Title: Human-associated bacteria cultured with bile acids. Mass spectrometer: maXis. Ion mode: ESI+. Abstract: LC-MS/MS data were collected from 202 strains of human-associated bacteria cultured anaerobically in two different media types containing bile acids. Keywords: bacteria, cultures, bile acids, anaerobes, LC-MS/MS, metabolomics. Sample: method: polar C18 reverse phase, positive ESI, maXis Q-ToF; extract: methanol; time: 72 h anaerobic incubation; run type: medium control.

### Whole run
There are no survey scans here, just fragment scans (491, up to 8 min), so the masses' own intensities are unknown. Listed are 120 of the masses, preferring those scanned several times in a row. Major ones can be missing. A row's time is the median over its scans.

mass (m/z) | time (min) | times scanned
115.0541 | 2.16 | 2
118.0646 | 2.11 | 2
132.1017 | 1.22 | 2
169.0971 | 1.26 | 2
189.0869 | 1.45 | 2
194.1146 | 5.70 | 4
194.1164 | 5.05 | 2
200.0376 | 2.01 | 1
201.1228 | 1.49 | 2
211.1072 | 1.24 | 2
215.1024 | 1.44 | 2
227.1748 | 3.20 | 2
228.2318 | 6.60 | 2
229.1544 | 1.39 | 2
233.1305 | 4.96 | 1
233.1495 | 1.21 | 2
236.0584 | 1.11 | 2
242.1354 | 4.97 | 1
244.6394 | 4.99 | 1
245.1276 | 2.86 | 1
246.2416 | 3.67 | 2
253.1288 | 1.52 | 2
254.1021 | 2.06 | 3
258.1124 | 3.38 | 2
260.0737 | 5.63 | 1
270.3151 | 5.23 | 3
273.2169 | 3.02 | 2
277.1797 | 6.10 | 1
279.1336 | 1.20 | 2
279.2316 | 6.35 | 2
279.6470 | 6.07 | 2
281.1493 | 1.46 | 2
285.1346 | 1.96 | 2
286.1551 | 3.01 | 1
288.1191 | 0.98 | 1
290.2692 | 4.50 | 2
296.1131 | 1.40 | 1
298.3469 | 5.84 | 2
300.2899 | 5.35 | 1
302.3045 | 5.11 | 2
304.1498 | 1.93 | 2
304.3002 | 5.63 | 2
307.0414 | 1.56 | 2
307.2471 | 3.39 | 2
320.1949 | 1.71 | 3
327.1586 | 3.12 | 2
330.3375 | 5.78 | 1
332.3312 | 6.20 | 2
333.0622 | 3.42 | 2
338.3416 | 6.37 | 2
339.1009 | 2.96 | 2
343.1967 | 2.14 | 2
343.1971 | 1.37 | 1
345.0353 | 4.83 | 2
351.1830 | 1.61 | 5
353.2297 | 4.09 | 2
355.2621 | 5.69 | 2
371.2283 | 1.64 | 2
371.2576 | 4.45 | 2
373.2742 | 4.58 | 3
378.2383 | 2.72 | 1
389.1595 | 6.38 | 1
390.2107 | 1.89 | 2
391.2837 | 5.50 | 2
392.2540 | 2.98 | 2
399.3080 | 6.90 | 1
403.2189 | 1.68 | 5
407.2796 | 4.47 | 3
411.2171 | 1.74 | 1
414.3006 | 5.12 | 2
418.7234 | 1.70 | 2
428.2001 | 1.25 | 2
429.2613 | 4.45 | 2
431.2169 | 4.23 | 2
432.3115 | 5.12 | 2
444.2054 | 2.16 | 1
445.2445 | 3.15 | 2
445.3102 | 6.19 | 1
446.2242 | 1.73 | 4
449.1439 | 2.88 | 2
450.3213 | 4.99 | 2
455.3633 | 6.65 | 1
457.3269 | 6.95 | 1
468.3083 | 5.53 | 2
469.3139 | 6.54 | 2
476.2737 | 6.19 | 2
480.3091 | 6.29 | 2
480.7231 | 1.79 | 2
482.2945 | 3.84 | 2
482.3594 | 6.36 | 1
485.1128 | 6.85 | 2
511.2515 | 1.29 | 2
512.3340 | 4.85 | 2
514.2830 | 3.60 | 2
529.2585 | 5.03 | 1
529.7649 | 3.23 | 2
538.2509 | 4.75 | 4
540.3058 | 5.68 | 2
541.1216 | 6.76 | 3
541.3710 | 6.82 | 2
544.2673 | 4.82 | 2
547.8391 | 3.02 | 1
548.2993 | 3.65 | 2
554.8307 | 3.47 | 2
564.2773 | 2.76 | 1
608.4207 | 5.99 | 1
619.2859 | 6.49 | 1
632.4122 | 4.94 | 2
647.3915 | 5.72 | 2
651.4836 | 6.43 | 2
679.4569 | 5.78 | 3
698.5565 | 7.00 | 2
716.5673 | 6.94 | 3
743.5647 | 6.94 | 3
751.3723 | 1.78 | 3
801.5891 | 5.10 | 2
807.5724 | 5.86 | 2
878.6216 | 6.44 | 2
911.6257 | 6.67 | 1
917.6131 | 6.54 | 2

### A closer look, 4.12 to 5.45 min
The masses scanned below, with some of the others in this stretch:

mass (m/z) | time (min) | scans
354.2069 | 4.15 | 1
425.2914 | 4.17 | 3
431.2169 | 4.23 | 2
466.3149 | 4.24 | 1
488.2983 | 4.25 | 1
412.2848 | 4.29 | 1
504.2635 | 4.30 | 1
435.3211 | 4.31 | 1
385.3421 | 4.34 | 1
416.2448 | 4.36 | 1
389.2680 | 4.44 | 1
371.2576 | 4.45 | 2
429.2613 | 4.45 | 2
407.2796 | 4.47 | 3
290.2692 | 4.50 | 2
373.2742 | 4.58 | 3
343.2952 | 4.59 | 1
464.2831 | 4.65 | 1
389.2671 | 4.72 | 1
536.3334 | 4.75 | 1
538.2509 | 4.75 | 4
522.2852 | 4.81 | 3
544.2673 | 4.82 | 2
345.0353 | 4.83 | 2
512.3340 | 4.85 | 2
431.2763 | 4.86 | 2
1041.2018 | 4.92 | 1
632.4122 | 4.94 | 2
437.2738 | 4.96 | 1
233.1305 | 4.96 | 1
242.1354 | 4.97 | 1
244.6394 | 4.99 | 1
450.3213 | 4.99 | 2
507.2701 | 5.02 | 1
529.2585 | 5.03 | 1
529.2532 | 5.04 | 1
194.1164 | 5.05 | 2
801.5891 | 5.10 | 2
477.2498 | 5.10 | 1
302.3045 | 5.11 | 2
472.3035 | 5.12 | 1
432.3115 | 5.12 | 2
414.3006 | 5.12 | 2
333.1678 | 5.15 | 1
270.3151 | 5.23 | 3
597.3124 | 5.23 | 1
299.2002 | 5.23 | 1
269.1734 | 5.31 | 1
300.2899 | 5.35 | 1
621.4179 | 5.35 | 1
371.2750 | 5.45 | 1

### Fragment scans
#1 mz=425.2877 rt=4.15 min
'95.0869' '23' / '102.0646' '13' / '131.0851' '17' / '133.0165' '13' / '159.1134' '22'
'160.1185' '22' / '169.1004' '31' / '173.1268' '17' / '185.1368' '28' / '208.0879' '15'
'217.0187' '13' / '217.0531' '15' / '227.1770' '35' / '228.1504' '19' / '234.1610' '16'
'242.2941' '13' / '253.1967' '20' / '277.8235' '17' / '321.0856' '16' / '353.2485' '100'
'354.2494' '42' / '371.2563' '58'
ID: Neutral losses: 3 H2O to 371.2563. Low-mass fragments fit 169.1004 C13H13+, 131.0851 C10H11+.

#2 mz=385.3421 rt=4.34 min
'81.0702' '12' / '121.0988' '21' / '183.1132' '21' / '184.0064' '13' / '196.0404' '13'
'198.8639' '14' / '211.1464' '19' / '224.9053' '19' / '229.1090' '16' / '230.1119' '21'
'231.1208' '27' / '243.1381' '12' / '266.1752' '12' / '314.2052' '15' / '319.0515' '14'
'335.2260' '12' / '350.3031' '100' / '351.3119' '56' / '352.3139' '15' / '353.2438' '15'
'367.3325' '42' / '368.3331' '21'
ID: Ion formula probably C22H45N2O3+. Some main peaks are unassigned, so the spectrum may be mixed.

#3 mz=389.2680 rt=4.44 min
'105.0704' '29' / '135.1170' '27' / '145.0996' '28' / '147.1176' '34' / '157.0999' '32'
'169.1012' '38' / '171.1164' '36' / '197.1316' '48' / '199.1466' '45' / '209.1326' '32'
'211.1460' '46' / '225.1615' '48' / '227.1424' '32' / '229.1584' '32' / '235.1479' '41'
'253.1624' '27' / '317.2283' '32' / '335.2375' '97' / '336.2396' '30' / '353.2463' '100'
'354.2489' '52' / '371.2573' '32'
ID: Composition C24H37O4+; not identified further. (p = 1.00). Likely class: Steroids and steroid derivatives.
Fragment ions:
105.0704 C8H9+
135.1170 C10H15+
147.1176 C11H15+
169.1012 C13H13+
171.1164 C13H15+
197.1316 C15H17+
209.1326 C16H17+
227.1424 C16H19O+
229.1584 C16H21O+
335.2375 C24H31O+ loss of 3 H2O
353.2463 C24H33O2+ loss of 2 H2O
371.2573 C24H35O3+ loss of H2O

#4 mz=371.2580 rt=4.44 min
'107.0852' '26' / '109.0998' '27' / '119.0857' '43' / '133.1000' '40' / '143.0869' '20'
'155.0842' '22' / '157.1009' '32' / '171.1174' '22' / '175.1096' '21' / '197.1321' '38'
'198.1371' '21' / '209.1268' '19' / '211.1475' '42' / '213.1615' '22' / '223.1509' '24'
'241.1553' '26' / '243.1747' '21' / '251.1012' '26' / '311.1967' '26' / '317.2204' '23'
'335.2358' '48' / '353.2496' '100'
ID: Composition C24H35O3+; not identified further. Possibly formed in the source.

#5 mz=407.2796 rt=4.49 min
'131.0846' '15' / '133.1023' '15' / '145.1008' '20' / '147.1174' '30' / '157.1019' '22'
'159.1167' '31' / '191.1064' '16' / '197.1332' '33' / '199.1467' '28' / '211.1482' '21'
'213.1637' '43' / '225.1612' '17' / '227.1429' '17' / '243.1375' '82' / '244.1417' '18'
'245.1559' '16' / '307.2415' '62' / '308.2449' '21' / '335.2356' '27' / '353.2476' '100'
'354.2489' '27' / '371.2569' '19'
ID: [M+H]+, C24H38O5, CC(CCC(=O)O)C1CCC2C3C(O)CC4CC(O)CCC4(C)C3CC(=O)C12C, 3-alpha-7-beta-12-keto [level 2].
Fragment ions:
131.0846 C10H11+
145.1008 C11H13+
147.1174 C11H15+
157.1019 C12H13+
159.1167 C12H15+
191.1064 C12H15O2+
197.1332 C15H17+
211.1482 C16H19+
213.1637 C16H21+
307.2415 C23H31+
335.2356 C24H31O+
353.2476 C24H33O2+ loss of 3 H2O
371.2569 C24H35O3+ loss of 2 H2O

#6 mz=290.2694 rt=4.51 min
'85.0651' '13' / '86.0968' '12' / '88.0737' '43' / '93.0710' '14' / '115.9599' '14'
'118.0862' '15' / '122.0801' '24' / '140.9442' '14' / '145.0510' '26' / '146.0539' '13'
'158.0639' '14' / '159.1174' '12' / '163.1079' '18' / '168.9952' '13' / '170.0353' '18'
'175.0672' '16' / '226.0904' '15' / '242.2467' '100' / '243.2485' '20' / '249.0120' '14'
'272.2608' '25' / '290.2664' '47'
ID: Ion formula probably C16H36NO3+.

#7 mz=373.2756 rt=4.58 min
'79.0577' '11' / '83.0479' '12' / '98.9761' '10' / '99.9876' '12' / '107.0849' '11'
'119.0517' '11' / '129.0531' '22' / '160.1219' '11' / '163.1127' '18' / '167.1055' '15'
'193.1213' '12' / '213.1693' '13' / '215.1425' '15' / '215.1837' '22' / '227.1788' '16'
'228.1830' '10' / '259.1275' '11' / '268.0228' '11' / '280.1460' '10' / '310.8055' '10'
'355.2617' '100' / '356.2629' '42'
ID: Composition C24H37O3+; not identified further. This scan alone may not settle the call.

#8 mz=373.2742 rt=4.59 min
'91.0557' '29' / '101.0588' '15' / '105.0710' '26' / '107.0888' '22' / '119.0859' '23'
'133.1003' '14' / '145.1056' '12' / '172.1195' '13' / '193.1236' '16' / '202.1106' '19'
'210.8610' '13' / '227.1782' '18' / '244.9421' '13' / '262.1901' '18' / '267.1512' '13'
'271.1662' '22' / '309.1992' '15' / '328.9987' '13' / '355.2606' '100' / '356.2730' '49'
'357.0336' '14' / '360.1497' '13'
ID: Ion formula probably C24H37O3+. Some main peaks are unassigned, so the spectrum may be mixed.

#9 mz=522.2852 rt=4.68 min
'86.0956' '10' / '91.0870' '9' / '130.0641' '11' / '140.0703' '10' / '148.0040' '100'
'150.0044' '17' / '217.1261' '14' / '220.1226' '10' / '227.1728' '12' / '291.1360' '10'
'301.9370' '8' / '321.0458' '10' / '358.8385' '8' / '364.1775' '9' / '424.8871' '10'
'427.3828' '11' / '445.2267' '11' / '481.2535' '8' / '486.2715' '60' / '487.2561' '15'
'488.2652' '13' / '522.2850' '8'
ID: C26H45NNaO6S+; most likely C26H45NO6S as [M+Na]+. No structure assigned.

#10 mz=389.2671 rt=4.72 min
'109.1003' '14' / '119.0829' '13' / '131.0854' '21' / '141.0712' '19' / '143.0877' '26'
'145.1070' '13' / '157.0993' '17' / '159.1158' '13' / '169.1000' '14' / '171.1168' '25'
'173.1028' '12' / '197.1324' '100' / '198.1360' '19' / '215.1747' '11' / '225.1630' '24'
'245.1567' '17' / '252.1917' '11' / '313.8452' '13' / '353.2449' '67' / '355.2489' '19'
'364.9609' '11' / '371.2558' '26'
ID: C24H37O4+; most likely C24H36O4 as [M+H]+. No structure assigned.

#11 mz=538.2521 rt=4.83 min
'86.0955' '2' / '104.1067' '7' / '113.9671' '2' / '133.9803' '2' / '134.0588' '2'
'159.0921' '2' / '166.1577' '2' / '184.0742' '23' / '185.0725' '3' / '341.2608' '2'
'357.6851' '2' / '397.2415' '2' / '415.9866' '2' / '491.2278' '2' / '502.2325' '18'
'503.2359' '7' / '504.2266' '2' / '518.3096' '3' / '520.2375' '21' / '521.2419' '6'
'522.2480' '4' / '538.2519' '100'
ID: Neutral losses: 2 H2O to 502.2325. Low-mass fragments fit 104.1067 C5H14NO+, 86.0955 C5H12N+. Possible markers: 104.1067 (choline).

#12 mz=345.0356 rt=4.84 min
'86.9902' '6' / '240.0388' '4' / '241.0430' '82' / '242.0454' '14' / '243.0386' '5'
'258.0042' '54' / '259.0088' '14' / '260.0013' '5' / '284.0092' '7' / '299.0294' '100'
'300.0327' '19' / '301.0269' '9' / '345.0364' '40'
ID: C16H13N2O3S2+; most likely C16H12N2O3S2 as [M+H]+. No structure assigned. (p = 0.78).
Ranked candidates for C16H12N2O3S2 [M+H]+:
9% COc1ccc2c(ccc3nc(C4=NC(C(=O)O)CS4)sc32)c1 (in silico)
3% O=C(O)C1CSC(C2=NC3=CC(C=c4cc(O)ccc4=C3)S2)=N1
88% none of these
Fragment ions:
86.9902 C3H3OS+
241.0430 C13H9N2OS+
258.0042 C13H8NOS2+ loss of C3H5NO2
299.0294 C15H11N2OS2+ loss of CH2O2
345.0364 C16H13N2O3S2+ (precursor)

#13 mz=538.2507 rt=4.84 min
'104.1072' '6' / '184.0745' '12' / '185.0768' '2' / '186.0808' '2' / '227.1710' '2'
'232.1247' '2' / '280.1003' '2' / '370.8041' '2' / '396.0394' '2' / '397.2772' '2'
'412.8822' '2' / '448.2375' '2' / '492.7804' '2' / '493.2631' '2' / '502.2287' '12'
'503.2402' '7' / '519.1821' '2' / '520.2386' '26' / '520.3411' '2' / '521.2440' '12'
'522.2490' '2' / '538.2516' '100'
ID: Neutral losses: H2O to 520.2386, 2 H2O to 502.2287. Low-mass fragments fit 104.1072 C5H14NO+. Possible markers: 104.1072 (choline).

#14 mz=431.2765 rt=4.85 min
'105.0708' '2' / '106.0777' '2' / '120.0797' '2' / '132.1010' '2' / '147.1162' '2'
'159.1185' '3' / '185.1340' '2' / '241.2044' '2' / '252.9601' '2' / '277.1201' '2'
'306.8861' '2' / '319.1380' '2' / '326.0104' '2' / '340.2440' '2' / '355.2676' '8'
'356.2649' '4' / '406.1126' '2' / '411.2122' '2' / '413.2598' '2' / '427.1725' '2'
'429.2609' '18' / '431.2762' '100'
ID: Low-mass fragments fit 147.1162 C11H15+.

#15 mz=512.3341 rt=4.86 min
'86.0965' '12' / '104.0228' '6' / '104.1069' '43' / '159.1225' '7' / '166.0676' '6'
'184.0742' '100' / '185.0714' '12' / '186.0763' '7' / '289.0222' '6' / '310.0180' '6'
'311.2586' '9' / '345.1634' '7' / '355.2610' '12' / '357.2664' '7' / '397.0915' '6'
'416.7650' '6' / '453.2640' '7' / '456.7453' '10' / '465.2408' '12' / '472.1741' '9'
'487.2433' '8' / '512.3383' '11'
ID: C24H51NO8P+; most likely C24H50NO8P as [M+H]+. No structure assigned.

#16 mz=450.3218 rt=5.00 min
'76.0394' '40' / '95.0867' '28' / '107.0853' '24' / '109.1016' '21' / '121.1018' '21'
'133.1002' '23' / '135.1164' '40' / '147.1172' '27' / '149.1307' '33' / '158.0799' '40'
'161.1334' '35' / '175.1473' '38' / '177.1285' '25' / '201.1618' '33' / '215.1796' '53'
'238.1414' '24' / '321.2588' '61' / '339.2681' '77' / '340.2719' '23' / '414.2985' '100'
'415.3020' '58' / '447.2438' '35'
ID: glycodeoxycholic acid, CC(CCC(=O)NCC(=O)O)C1CCC2C3CCC4CC(O)CCC4(C)C3CC(O)C12C or a close isomer (C26H43NO5, [M+H]+). (p = 0.96).
Ranked candidates for C26H43NO5 [M+H]+:
47% glycodeoxycholic acid, CC(CCC(=O)NCC(=O)O)C1CCC2C3CCC4CC(O)CCC4(C)C3CC(O)C12C
11% Glycoursodeoxycholic acid, CC(CCC(=O)NCC(=O)O)C1CCC2C3C(O)CC4CC(O)CCC4(C)C3CCC12C
5% Glycohyodeoxycholic acid, CC(CCC(=O)NCC(=O)O)C1CCC2C3CC(O)C4CC(O)CCC4(C)C3CCC12C
37% none of these
Fragment ions:
76.0394 C2H6NO2+
107.0853 C8H11+
109.1016 C8H13+
121.1018 C9H13+
133.1002 C10H13+
135.1164 C10H15+
147.1172 C11H15+
175.1473 C13H19+
215.1796 C16H23+
321.2588 C24H33+
339.2681 C24H35O+
414.2985 C26H40NO3+ loss of 2 H2O

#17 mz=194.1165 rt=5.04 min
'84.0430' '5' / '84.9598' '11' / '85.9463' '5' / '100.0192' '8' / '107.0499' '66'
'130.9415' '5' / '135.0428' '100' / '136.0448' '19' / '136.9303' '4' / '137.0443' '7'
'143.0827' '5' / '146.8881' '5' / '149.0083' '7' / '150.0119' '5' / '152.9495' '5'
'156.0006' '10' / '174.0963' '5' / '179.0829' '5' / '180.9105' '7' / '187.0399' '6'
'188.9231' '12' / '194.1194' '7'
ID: Composition C11H16NO2+; not identified further. This scan alone may not settle the call.

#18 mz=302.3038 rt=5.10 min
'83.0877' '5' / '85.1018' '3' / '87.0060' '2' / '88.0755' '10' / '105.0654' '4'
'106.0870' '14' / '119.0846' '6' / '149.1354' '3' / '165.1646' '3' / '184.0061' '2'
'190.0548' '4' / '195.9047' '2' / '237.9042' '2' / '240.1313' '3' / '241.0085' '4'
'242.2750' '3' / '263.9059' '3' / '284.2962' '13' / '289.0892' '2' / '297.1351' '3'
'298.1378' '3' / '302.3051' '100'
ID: Ion formula probably C18H40NO2+. This scan alone may not settle the call.

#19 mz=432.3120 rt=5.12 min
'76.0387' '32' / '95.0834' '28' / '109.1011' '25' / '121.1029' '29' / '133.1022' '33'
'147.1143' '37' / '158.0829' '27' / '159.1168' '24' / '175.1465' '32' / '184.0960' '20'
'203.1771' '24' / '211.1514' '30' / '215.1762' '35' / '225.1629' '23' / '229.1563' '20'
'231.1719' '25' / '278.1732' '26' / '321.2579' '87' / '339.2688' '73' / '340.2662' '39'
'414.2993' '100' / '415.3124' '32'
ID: Composition C26H42NO4+; not identified further.

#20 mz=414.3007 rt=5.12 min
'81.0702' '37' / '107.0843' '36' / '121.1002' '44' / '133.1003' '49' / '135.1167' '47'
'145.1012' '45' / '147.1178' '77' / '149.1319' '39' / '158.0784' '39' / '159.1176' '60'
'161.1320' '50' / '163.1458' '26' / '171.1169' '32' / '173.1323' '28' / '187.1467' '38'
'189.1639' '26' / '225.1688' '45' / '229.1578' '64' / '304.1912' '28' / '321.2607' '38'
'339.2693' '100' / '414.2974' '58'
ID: Composition C26H40NO3+; not identified further. (p = 0.99). Likely class: Steroids and steroid derivatives.
Fragment ions:
81.0702 C6H9+
121.1002 C9H13+
133.1003 C10H13+
135.1167 C10H15+
145.1012 C11H13+
149.1319 C11H17+
159.1176 C12H15+
161.1320 C12H17+
171.1169 C13H15+
173.1323 C13H17+
189.1639 C14H21+
229.1578 C16H21O+
304.1912 C18H26NO3+
339.2693 C24H35O+ loss of C2H5NO2
414.2974 C26H40NO3+ (precursor)

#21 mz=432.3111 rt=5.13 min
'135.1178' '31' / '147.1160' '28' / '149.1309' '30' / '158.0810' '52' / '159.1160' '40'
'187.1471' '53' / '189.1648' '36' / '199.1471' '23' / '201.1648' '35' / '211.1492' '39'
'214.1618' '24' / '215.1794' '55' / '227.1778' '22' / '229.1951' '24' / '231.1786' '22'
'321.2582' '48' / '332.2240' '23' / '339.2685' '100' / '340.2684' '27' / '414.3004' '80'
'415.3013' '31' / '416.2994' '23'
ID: Composition C26H42NO4+; not identified further. (p = 1.00).
Fragment ions:
147.1160 C11H15+
158.0810 C7H12NO3+
159.1160 C12H15+
187.1471 C14H19+
199.1471 C15H19+
215.1794 C16H23+
229.1951 C17H25+
321.2582 C24H33+
339.2685 C24H35O+ loss of C2H7NO3
414.3004 C26H40NO3+ loss of H2O

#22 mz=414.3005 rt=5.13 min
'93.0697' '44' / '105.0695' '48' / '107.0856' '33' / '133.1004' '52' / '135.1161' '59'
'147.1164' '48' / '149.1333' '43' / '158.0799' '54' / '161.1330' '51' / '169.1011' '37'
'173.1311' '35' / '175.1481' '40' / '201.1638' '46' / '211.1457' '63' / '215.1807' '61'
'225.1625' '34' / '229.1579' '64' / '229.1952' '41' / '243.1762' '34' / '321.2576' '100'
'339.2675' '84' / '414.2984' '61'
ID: Composition C26H40NO3+; not identified further. (p = 1.00).
Fragment ions:
93.0697 C7H9+
105.0695 C8H9+
107.0856 C8H11+
133.1004 C10H13+
135.1161 C10H15+
147.1164 C11H15+
161.1330 C12H17+
169.1011 C13H13+
175.1481 C13H19+
201.1638 C15H21+
225.1625 C17H21+
229.1579 C16H21O+
229.1952 C17H25+
321.2576 C24H33+ loss of C2H7NO3
339.2675 C24H35O+ loss of C2H5NO2
414.2984 C26H40NO3+ (precursor)

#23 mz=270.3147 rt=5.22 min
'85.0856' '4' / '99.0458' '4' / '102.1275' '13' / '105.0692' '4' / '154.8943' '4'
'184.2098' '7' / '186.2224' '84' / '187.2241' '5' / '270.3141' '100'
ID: Composition C18H40N+; not identified further. (p = 0.97).
Fragment ions:
102.1275 C6H16N+
186.2224 C12H28N+ loss of C6H12
270.3141 C18H40N+ (precursor)

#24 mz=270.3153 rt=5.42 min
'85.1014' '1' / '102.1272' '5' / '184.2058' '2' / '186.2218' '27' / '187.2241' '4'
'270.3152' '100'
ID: Composition C18H40N+; not identified further. (p = 1.00). Likely class: Organonitrogen compounds.
Fragment ions:
85.1014 C6H13+
102.1272 C6H16N+
184.2058 C12H26N+ loss of C6H14
186.2218 C12H28N+ loss of C6H12
270.3152 C18H40N+ (precursor)

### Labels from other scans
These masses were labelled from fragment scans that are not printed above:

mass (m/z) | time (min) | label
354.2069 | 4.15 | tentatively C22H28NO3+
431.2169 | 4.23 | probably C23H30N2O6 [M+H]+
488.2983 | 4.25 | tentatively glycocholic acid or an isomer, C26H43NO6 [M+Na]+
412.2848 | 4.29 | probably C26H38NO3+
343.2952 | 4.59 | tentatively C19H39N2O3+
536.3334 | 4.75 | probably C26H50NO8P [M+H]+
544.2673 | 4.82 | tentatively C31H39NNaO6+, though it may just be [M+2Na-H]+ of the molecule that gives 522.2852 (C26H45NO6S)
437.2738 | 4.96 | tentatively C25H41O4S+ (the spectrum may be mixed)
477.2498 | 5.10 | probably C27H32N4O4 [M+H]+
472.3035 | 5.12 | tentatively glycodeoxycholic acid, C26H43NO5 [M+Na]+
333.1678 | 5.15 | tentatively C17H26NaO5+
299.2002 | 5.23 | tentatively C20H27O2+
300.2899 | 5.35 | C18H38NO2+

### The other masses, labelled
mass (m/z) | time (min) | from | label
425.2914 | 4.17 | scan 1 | no label
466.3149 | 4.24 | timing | probably [M+H]+ of the molecule that gives 488.2983 (tentatively glycocholic acid or an isomer)
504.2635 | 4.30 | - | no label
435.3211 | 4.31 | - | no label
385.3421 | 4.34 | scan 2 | tentatively C22H45N2O3+ (the spectrum may be mixed)
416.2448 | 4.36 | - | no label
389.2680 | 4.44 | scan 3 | C24H37O4+
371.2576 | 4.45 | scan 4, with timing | probably [M+H-2H2O]+ of the molecule that gives 407.2796 (putatively 3-alpha-7-beta-12-keto)
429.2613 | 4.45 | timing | probably [M+Na]+ of the molecule that gives 407.2796 (putatively 3-alpha-7-beta-12-keto)
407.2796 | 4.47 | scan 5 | putatively 3-alpha-7-beta-12-keto, C24H38O5 [M+H]+
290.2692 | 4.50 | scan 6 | tentatively C16H36NO3+
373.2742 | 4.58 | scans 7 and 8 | probably C24H37O3+
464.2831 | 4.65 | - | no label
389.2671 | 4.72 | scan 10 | probably C24H36O4 [M+H]+
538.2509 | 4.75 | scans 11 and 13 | no label
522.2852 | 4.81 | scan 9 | probably C26H45NO6S [M+Na]+
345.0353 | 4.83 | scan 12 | probably C16H12N2O3S2 [M+H]+
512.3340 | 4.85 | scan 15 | probably C24H50NO8P [M+H]+
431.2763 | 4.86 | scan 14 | no label
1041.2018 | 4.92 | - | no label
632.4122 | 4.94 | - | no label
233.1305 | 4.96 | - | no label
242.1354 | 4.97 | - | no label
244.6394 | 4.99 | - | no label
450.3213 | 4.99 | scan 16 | glycodeoxycholic acid or an isomer, C26H43NO5 [M+H]+
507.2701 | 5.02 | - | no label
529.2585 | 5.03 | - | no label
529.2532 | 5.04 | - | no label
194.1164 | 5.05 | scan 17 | probably C11H16NO2+
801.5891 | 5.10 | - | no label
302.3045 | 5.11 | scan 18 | tentatively C18H40NO2+
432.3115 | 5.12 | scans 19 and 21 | probably C26H42NO4+
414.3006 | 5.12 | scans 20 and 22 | C26H40NO3+
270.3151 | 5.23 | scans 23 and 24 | C18H40N+
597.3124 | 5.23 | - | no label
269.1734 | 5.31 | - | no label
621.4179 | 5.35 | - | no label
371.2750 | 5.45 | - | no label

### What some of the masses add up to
- At 4.25 min, 2 masses probably come from one molecule, tentatively glycocholic acid or an isomer (C26H43NO6): 488.2983 [M+Na]+ and 466.3149 [M+H]+.
- At 4.47 min, 3 masses probably come from one molecule, putatively 3-alpha-7-beta-12-keto (C24H38O5): 407.2796 [M+H]+, 429.2613 [M+Na]+ and 371.2576 [M+H-2H2O]+.